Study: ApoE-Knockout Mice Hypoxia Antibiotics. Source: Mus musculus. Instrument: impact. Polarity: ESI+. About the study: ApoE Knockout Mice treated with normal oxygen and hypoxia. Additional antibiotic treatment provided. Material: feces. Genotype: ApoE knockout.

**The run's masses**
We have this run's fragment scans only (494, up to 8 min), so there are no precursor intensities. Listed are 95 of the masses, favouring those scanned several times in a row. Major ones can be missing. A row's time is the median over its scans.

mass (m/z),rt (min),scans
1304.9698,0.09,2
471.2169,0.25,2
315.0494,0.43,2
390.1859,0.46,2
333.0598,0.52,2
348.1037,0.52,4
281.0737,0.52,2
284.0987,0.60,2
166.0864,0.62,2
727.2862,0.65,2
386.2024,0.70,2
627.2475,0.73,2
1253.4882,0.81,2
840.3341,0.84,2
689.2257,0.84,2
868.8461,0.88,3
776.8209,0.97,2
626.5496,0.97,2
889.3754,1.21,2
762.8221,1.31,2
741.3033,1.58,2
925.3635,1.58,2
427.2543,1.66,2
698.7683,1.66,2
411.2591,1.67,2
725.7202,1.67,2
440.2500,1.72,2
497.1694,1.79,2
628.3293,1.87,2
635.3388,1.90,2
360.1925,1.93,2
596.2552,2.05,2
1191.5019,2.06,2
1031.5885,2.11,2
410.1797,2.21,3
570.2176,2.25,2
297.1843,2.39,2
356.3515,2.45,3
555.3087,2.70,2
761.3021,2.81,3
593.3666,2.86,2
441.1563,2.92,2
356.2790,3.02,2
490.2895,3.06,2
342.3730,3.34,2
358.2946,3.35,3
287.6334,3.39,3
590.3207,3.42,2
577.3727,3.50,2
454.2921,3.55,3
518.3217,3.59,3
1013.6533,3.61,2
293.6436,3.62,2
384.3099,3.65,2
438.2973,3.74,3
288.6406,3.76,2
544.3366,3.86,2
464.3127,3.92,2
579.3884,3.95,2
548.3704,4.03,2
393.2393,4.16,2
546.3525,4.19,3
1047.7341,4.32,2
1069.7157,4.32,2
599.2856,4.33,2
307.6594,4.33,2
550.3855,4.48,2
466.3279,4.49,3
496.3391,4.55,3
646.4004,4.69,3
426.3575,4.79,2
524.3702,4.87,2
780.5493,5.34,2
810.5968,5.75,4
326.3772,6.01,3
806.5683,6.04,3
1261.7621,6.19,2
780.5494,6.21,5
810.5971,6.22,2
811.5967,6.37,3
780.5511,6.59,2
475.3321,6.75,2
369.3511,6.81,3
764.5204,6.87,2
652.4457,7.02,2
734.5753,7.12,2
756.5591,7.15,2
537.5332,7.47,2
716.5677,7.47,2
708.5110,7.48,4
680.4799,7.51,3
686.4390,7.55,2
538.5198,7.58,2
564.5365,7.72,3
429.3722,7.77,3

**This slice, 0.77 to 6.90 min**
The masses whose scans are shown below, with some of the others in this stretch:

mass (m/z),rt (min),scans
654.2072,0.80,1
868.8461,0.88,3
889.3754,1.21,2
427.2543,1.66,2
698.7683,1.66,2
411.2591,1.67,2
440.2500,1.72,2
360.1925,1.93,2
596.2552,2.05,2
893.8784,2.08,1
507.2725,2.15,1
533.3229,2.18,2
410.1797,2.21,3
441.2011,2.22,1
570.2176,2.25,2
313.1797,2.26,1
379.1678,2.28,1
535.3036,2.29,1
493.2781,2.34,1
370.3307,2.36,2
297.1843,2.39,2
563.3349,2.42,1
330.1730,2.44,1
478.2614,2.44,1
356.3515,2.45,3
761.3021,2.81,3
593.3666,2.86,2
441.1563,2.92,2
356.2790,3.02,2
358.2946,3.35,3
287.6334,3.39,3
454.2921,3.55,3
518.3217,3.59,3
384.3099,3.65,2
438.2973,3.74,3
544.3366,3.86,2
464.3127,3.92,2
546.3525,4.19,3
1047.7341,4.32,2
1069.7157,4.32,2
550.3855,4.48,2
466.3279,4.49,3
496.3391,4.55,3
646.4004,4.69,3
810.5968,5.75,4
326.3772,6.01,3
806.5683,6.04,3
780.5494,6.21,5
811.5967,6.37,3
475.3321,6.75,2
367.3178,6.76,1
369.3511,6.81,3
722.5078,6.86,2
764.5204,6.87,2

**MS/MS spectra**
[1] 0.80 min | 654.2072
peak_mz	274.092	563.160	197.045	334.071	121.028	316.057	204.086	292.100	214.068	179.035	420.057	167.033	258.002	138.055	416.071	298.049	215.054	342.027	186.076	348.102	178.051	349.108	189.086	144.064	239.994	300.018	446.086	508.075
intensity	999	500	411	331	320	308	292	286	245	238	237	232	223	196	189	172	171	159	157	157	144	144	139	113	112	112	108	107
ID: Low-mass fragments fit 144.064 C6H10NO3+, 138.055 C7H8NO2+.

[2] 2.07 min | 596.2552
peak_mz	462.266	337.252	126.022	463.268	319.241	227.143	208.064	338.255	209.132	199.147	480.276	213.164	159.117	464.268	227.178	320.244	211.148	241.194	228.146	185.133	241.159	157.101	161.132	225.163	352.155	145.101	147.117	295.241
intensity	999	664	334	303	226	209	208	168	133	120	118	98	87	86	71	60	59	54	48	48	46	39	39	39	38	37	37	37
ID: [M+H]+ of C26H45NO10S2; a weak lead is 3-Sulfocholyltaurine, CC(CCC(=O)NCCS(=O)(=O)O)C1CCC2C3C(O)CC4CC(OS(=O)(=O)O)CCC4(C)C3CC(O)C12C or something close to it.
Possible structures for C26H45NO10S2 [M+H]+ (probability):
  3-Sulfocholyltaurine, CC(CCC(=O)NCCS(=O)(=O)O)C1CCC2C3C(O)CC4CC(OS(=O)(=O)O)CCC4(C)C3CC(O)C12C 40%
  CC(CCC(=O)NCCS(=O)(=O)O)C1CCC2C3C(OS(=O)(=O)O)CC4CC(O)CCC4(C)C3CC(O)C12C 13%
  CC(CCC(=O)NCCS(=O)(=O)O)C1CCC2C3C(OS(=O)(=O)O)C(O)C4CC(O)CCC4(C)C3CCC12C 6%
  none of these 41%
Annotated peaks:
  126.022: C2H8NO3S+
  159.117: C12H15+
  185.133: C14H17+
  199.147: C15H19+
  208.064: C7H14NO4S+
  209.132: C16H17+
  211.148: C16H19+
  213.164: C16H21+
  227.143: C16H19O+
  227.178: C17H23+
  241.159: C17H21O+
  241.194: C18H25+
  319.241: C24H31+
  337.252: C24H33O+

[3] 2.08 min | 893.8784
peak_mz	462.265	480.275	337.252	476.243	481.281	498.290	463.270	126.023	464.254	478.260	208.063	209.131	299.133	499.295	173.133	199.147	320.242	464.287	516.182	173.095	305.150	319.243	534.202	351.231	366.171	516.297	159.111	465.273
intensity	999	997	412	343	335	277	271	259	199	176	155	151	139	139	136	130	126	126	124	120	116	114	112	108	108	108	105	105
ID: Low-mass fragments fit 173.133 C13H17+.

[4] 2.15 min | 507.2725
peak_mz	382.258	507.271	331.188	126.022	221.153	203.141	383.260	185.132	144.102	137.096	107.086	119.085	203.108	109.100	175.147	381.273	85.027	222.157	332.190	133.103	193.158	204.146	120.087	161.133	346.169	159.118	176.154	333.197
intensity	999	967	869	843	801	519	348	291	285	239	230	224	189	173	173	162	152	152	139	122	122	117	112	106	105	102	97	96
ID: Best ion formula, uncertain: C23H43N2O8S+.
Possible structures for C23H42N2O8S [M+H]+ (probability):
  C[N+](C)(C)CC(CC(=O)[O-])OC(=O)CCCCCCCC=CCCCC(=O)NCCS(=O)(=O)O (in silico) 16%
  none of these 84%
Annotated peaks:
  85.027: C4H5O2+
  107.086: C8H11+
  109.100: C8H13+
  119.085: C9H11+
  126.022: C2H8NO3S+
  137.096: C9H13O+
  144.102: C7H14NO2+
  161.133: C12H17+
  175.147: C13H19+
  185.132: C14H17+
  193.158: C13H21O+
  221.153: C14H21O2+
  346.169: C16H28NO5S+
  381.273: C21H37N2O4+
  382.258: C21H36NO5+
  507.271: C23H43N2O8S+ precursor

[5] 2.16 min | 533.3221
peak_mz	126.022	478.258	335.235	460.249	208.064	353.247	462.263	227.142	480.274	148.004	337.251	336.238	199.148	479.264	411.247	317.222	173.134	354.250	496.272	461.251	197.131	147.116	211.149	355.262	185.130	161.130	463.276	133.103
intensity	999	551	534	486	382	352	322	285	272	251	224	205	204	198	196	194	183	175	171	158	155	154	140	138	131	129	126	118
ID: [M+NH4]+ of C26H45NO7S; a weak lead is taurohyocholic acid, CC(CCC(=O)NCCS(=O)(=O)O)C1CCC2C3C(O)C(O)C4CC(O)CCC4(C)C3CCC12C or something close to it. This scan alone may not settle the call.
Possible structures for C26H45NO7S [M+NH4]+ (probability):
  taurohyocholic acid, CC(CCC(=O)NCCS(=O)(=O)O)C1CCC2C3C(O)C(O)C4CC(O)CCC4(C)C3CCC12C 25%
  CC(CCC(=O)NCCS(=O)(=O)O)C1CCC2C3(O)CCC4CC(O)CCC4(C)C3CC(O)C12C 9%
  CC(CCC(=O)NCCS(=O)(=O)O)C1CCC2(O)C3C(O)CC4CC(O)CCC4(C)C3CCC12C 5%
  CC(CCC(=O)NCCS(=O)(=O)O)C1CCC2C3C(O)CC4CC(O)CCC4(C)C3(O)CCC12C 4%
  none of these 57%
Annotated peaks:
  126.022: C2H8NO3S+
  147.116: C11H15+
  197.131: C15H17+
  199.148: C15H19+
  208.064: C7H14NO4S+
  227.142: C16H19O+
  355.262: C24H35O2+
  411.247: C21H35N2O6+
  460.249: C23H40O7S+•
  463.276: C26H41NO4S+•

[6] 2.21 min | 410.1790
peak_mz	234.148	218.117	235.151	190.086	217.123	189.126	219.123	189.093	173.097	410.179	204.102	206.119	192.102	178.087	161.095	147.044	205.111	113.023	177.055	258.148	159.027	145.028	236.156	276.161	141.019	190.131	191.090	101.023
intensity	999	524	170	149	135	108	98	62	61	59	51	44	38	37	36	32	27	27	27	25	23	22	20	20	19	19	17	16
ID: Best ion formula, uncertain: C20H28NO8+. This scan alone may not settle the call.
Annotated peaks:
  190.086: C11H12NO2+
  204.102: C12H14NO2+
  217.123: C14H17O2+
  218.117: C13H16NO2+
  234.148: C14H20NO2+
  410.179: C20H28NO8+ precursor

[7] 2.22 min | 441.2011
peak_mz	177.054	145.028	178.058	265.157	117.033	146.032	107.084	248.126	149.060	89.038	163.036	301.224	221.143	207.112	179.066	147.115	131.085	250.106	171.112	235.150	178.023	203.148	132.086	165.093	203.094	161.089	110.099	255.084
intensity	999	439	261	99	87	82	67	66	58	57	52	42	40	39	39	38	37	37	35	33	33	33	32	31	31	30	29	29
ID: [M+H]+ of C24H28N2O6; probably Diferuloyl putrescine, COc1cc(C=CC(=O)NCCCCNC(=O)C=Cc2ccc(O)c(OC)c2)ccc1O or a near isomer. This scan alone may not settle the call.
Possible structures for C24H28N2O6 [M+H]+ (probability):
  Diferuloyl putrescine, COc1cc(C=CC(=O)NCCCCNC(=O)C=Cc2ccc(O)c(OC)c2)ccc1O 40%
  COc1ccc(C=CC(=O)NCCCCNC(=O)C=Cc2ccc(OC)c(O)c2)cc1O 11%
  none of these 49%
Annotated peaks:
  89.038: C7H5+
  117.033: C8H5O+
  145.028: C9H5O2+
  149.060: C9H9O2+
  163.036: C4H7N2O5+
  177.054: C10H9O3+

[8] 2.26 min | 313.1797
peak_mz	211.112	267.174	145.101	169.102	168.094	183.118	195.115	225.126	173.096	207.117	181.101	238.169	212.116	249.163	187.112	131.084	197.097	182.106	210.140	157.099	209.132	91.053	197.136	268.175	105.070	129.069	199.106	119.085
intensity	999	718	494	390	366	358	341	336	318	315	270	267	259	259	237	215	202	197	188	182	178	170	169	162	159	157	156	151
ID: C20H25O3+; most likely C20H24O3 as [M+H]+. No structure assigned.
Possible structures for C20H24O3 [M+H]+ (probability):
  CCc1c(C)ccc2c1C(=O)CC1C3(C)CCCC21COC3=O 26%
  C=C(C)c1ccc2c(c1)C(=O)CC1C(C)(C(=O)O)CCCC21C (in silico) 8%
  CCc1c(C)ccc2c1C(=O)CC1C3(C)CCCC21OCC3=O 4%
  none of these 62%
Annotated peaks:
  91.053: C7H7+
  105.070: C8H9+
  119.085: C9H11+
  129.069: C10H9+
  145.101: C11H13+
  168.094: C13H12+•
  173.096: C12H13O+
  181.101: C14H13+
  187.112: C13H15O+
  207.117: C16H15+
  209.132: C16H17+
  210.140: C16H18+•
  211.112: C15H15O+
  225.126: C16H17O+
  249.163: C19H21+
  267.174: C19H23O+

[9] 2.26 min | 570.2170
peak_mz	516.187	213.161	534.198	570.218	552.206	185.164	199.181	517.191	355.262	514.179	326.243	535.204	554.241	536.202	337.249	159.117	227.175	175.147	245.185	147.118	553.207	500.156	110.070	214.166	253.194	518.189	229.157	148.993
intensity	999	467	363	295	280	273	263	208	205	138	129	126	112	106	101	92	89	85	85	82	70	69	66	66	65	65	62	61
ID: Precursor loses H2O to 552.206, 2 H2O to 534.198, 3 H2O to 516.187. Low-mass fragments fit 159.117 C12H15+, 110.070 C5H8N3+.

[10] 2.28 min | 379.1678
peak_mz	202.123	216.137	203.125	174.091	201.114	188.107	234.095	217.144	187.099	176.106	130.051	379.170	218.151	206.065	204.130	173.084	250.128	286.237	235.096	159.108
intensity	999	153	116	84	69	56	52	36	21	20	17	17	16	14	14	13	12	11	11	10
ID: C19H27N2O4S+; most likely C19H26N2O4S as [M+H]+. No structure assigned. This scan alone may not settle the call.
Annotated peaks:
  174.091: C11H12NO+
  188.107: C12H14NO+
  202.123: C13H16NO+
  216.137: C14H18NO+
  234.095: C13H16NOS+
  379.170: C19H27N2O4S+ precursor

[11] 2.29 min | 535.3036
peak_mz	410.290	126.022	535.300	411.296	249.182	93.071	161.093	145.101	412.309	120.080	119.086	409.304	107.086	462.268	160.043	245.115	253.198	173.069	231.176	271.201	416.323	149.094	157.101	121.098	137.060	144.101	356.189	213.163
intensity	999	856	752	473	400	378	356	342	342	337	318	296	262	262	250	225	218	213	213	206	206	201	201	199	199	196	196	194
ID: Low-mass fragments fit 157.101 C12H13+, 145.101 C11H13+, 137.060 C8H9O2+, 119.086 C9H11+, 107.086 C8H11+.

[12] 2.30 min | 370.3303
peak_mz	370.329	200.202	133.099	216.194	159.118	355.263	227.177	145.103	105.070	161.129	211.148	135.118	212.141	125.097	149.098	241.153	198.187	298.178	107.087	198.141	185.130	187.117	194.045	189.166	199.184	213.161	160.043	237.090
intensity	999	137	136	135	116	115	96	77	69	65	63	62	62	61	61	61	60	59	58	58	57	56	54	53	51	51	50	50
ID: Best ion formula, uncertain: C22H44NO3+.

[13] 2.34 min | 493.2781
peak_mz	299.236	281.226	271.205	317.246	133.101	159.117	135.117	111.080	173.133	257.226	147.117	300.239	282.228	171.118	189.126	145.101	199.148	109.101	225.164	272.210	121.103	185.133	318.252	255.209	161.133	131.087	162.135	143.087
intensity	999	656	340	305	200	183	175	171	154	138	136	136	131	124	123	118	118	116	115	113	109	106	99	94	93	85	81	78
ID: Best ion formula, uncertain: C27H41O8+.
Possible structures (probability):
  CC(=O)C1CCC2C3CC=C4CC(OC5OC(C(=O)O)C(O)C(O)C5O)CCC4(C)C3CCC12C as [M+H]+ (in silico) 9%
  17alpha-hydroxypregnanolone glucuronide, CC(=O)C1(O)CCC2C3CCC4CC(OC5OC(C(=O)O)C(O)C(O)C5O)CCC4(C)C3CCC21C as [M+H-H2O]+ 3%
  none of these 88%
Annotated peaks:
  109.101: C8H13+
  111.080: C7H11O+
  133.101: C10H13+
  135.117: C10H15+
  145.101: C11H13+
  147.117: C11H15+
  159.117: C12H15+
  161.133: C12H17+
  173.133: C13H17+
  185.133: C14H17+
  199.148: C15H19+
  225.164: C17H21+
  255.209: C19H27+
  257.226: C19H29+
  271.205: C19H27O+
  281.226: C21H29+
  299.236: C21H31O+
  317.246: C21H33O2+

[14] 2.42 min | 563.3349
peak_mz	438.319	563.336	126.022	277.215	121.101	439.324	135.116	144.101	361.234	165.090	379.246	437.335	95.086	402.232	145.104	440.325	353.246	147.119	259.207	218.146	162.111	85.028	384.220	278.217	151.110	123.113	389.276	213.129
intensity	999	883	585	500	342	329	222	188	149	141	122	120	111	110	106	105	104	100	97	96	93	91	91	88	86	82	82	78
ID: Best ion formula, uncertain: C27H51N2O8S+.
Possible structures for C27H50N2O8S [M+H]+ (probability):
  C[N+](C)(C)CC(CC(=O)[O-])OC(=O)CCCCCCCC=CCCCCCCCC(=O)NCCS(=O)(=O)O (in silico) 18%
  none of these 82%
Annotated peaks:
  85.028: C4H5O2+
  95.086: C7H11+
  121.101: C9H13+
  126.022: C2H8NO3S+
  135.116: C10H15+
  144.101: C7H14NO2+
  145.104: C8H17S+
  147.119: C8H19S+
  165.090: C10H13O2+
  213.129: C12H21OS+
  277.215: C18H29O2+
  361.234: C17H33N2O6+
  379.246: C22H35O5+
  384.220: C20H34NO4S+
  402.232: C20H36NO5S+
  437.335: C25H45N2O4+
  438.319: C25H44NO5+

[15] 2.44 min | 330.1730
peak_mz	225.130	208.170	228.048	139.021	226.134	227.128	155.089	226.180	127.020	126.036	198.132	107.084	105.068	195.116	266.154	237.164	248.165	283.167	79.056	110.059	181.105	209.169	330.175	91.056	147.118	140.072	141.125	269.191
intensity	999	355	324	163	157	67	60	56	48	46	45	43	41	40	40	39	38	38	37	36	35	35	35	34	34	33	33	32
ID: Best ion formula, uncertain: C16H28NO4S+. This scan alone may not settle the call.
Annotated peaks:
  107.084: C8H11+
  126.036: C6H8NS+
  127.020: C6H7OS+
  139.021: C7H7OS+
  155.089: C9H15S+
  195.116: C15H15+
  208.170: C13H22NO+
  225.130: C13H21OS+
  226.180: C13H24NO2+
  227.128: C12H19O4+
  330.175: C16H28NO4S+ precursor

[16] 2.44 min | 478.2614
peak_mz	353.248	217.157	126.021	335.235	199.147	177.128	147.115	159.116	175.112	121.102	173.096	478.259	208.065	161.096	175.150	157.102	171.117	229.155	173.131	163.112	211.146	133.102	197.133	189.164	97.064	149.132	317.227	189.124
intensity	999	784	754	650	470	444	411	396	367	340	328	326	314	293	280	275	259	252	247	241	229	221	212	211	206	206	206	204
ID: C26H40NO5S+; most likely C26H39NO5S as [M+H]+. No structure assigned. Likely class: Steroids and steroid derivatives.
Possible structures (probability):
  CC(CCC(=O)NCCS(=O)(=O)O)C1CCC2C3C=CC4=CC(=O)CCC4(C)C3CCC12C as [M+H]+ (in silico) 17%
  CC(CCC(=O)NCCS(=O)(=O)O)C1CCC2C3C(O)CC4=CC(=O)CCC4(C)C3CCC12C as [M+H-H2O]+ 6%
  none of these 77%
Annotated peaks:
  97.064: C6H9O+
  121.102: C9H13+
  126.021: C2H8NO3S+
  149.132: C11H17+
  159.116: C12H15+
  161.096: C11H13O+
  163.112: C11H15O+
  171.117: C13H15+
  173.096: C12H13O+
  175.112: C12H15O+
  189.164: C14H21+
  197.133: C15H17+
  199.147: C15H19+
  217.157: C15H21O+
  335.235: C24H31O+
  353.248: C24H33O2+
  478.259: C26H40NO5S+ precursor

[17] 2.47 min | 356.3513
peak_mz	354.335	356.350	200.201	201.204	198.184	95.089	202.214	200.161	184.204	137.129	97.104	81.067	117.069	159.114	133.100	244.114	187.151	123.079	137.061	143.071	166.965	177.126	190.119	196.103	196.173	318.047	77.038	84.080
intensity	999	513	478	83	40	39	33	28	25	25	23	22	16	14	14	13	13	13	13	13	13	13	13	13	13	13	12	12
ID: Ion formula C22H46NO2+; adduct and structure open. This scan alone may not settle the call.

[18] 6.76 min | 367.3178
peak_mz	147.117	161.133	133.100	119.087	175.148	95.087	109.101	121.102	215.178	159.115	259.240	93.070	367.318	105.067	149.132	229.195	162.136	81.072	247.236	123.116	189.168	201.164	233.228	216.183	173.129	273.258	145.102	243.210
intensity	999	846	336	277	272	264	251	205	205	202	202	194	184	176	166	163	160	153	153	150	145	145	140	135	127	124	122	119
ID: Low-mass fragments fit 161.133 C12H17+, 149.132 C11H17+, 147.117 C11H15+, 145.102 C11H13+, 109.101 C8H13+, 93.070 C7H9+.

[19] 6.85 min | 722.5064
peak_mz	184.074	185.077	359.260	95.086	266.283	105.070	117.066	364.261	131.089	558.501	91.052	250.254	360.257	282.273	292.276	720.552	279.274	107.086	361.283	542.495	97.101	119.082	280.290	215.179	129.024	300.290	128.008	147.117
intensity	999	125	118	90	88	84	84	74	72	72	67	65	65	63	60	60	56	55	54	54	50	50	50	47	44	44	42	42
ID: Low-mass fragments fit 107.086 C8H11+, 105.070 C8H9+, 97.101 C7H13+.

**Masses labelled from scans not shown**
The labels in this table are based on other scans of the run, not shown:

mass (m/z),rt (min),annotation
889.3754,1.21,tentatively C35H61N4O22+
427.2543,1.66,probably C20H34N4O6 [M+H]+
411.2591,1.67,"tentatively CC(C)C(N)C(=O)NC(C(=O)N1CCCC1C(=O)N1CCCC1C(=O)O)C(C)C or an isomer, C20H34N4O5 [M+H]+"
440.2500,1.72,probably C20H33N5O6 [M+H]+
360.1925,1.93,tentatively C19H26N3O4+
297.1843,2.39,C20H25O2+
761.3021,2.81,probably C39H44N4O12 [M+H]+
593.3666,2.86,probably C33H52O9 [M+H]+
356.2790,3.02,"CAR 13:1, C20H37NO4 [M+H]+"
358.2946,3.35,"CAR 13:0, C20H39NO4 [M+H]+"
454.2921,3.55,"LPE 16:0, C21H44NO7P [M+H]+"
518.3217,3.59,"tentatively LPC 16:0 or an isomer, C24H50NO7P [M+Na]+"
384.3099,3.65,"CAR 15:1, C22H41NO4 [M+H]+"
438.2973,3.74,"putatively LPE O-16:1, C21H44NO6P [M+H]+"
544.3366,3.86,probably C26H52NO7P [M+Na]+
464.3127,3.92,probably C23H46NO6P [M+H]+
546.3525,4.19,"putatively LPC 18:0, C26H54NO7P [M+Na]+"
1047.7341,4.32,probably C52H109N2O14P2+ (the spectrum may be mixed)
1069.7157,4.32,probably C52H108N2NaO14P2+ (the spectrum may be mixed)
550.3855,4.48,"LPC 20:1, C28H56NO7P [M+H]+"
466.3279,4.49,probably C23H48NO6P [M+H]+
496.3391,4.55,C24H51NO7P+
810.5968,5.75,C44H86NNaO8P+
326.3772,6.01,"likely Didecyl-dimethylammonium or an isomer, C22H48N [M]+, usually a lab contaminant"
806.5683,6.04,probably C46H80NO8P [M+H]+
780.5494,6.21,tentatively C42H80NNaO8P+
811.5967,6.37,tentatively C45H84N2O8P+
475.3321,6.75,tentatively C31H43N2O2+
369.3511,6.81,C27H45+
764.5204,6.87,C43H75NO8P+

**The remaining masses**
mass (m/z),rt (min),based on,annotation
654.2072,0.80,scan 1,unknown
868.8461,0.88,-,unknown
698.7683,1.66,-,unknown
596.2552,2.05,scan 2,"tentatively 3-Sulfocholyltaurine or an isomer, C26H45NO10S2 [M+H]+"
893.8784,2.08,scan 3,unknown
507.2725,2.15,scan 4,tentatively C23H43N2O8S+
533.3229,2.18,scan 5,"tentatively taurohyocholic acid or an isomer, C26H45NO7S [M+NH4]+"
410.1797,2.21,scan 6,tentatively C20H28NO8+
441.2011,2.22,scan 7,"likely Diferuloyl putrescine or an isomer, C24H28N2O6 [M+H]+"
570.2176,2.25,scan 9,unknown
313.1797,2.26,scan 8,probably C20H24O3 [M+H]+
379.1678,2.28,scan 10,probably C19H26N2O4S [M+H]+
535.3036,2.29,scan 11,unknown
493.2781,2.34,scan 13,tentatively C27H41O8+
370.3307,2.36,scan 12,tentatively C22H44NO3+
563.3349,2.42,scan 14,tentatively C27H51N2O8S+
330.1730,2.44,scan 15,tentatively C16H28NO4S+
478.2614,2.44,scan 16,probably C26H39NO5S [M+H]+
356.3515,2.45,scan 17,probably C22H46NO2+
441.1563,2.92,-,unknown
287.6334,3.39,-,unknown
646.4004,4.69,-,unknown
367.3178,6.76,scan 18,unknown
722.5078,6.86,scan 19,unknown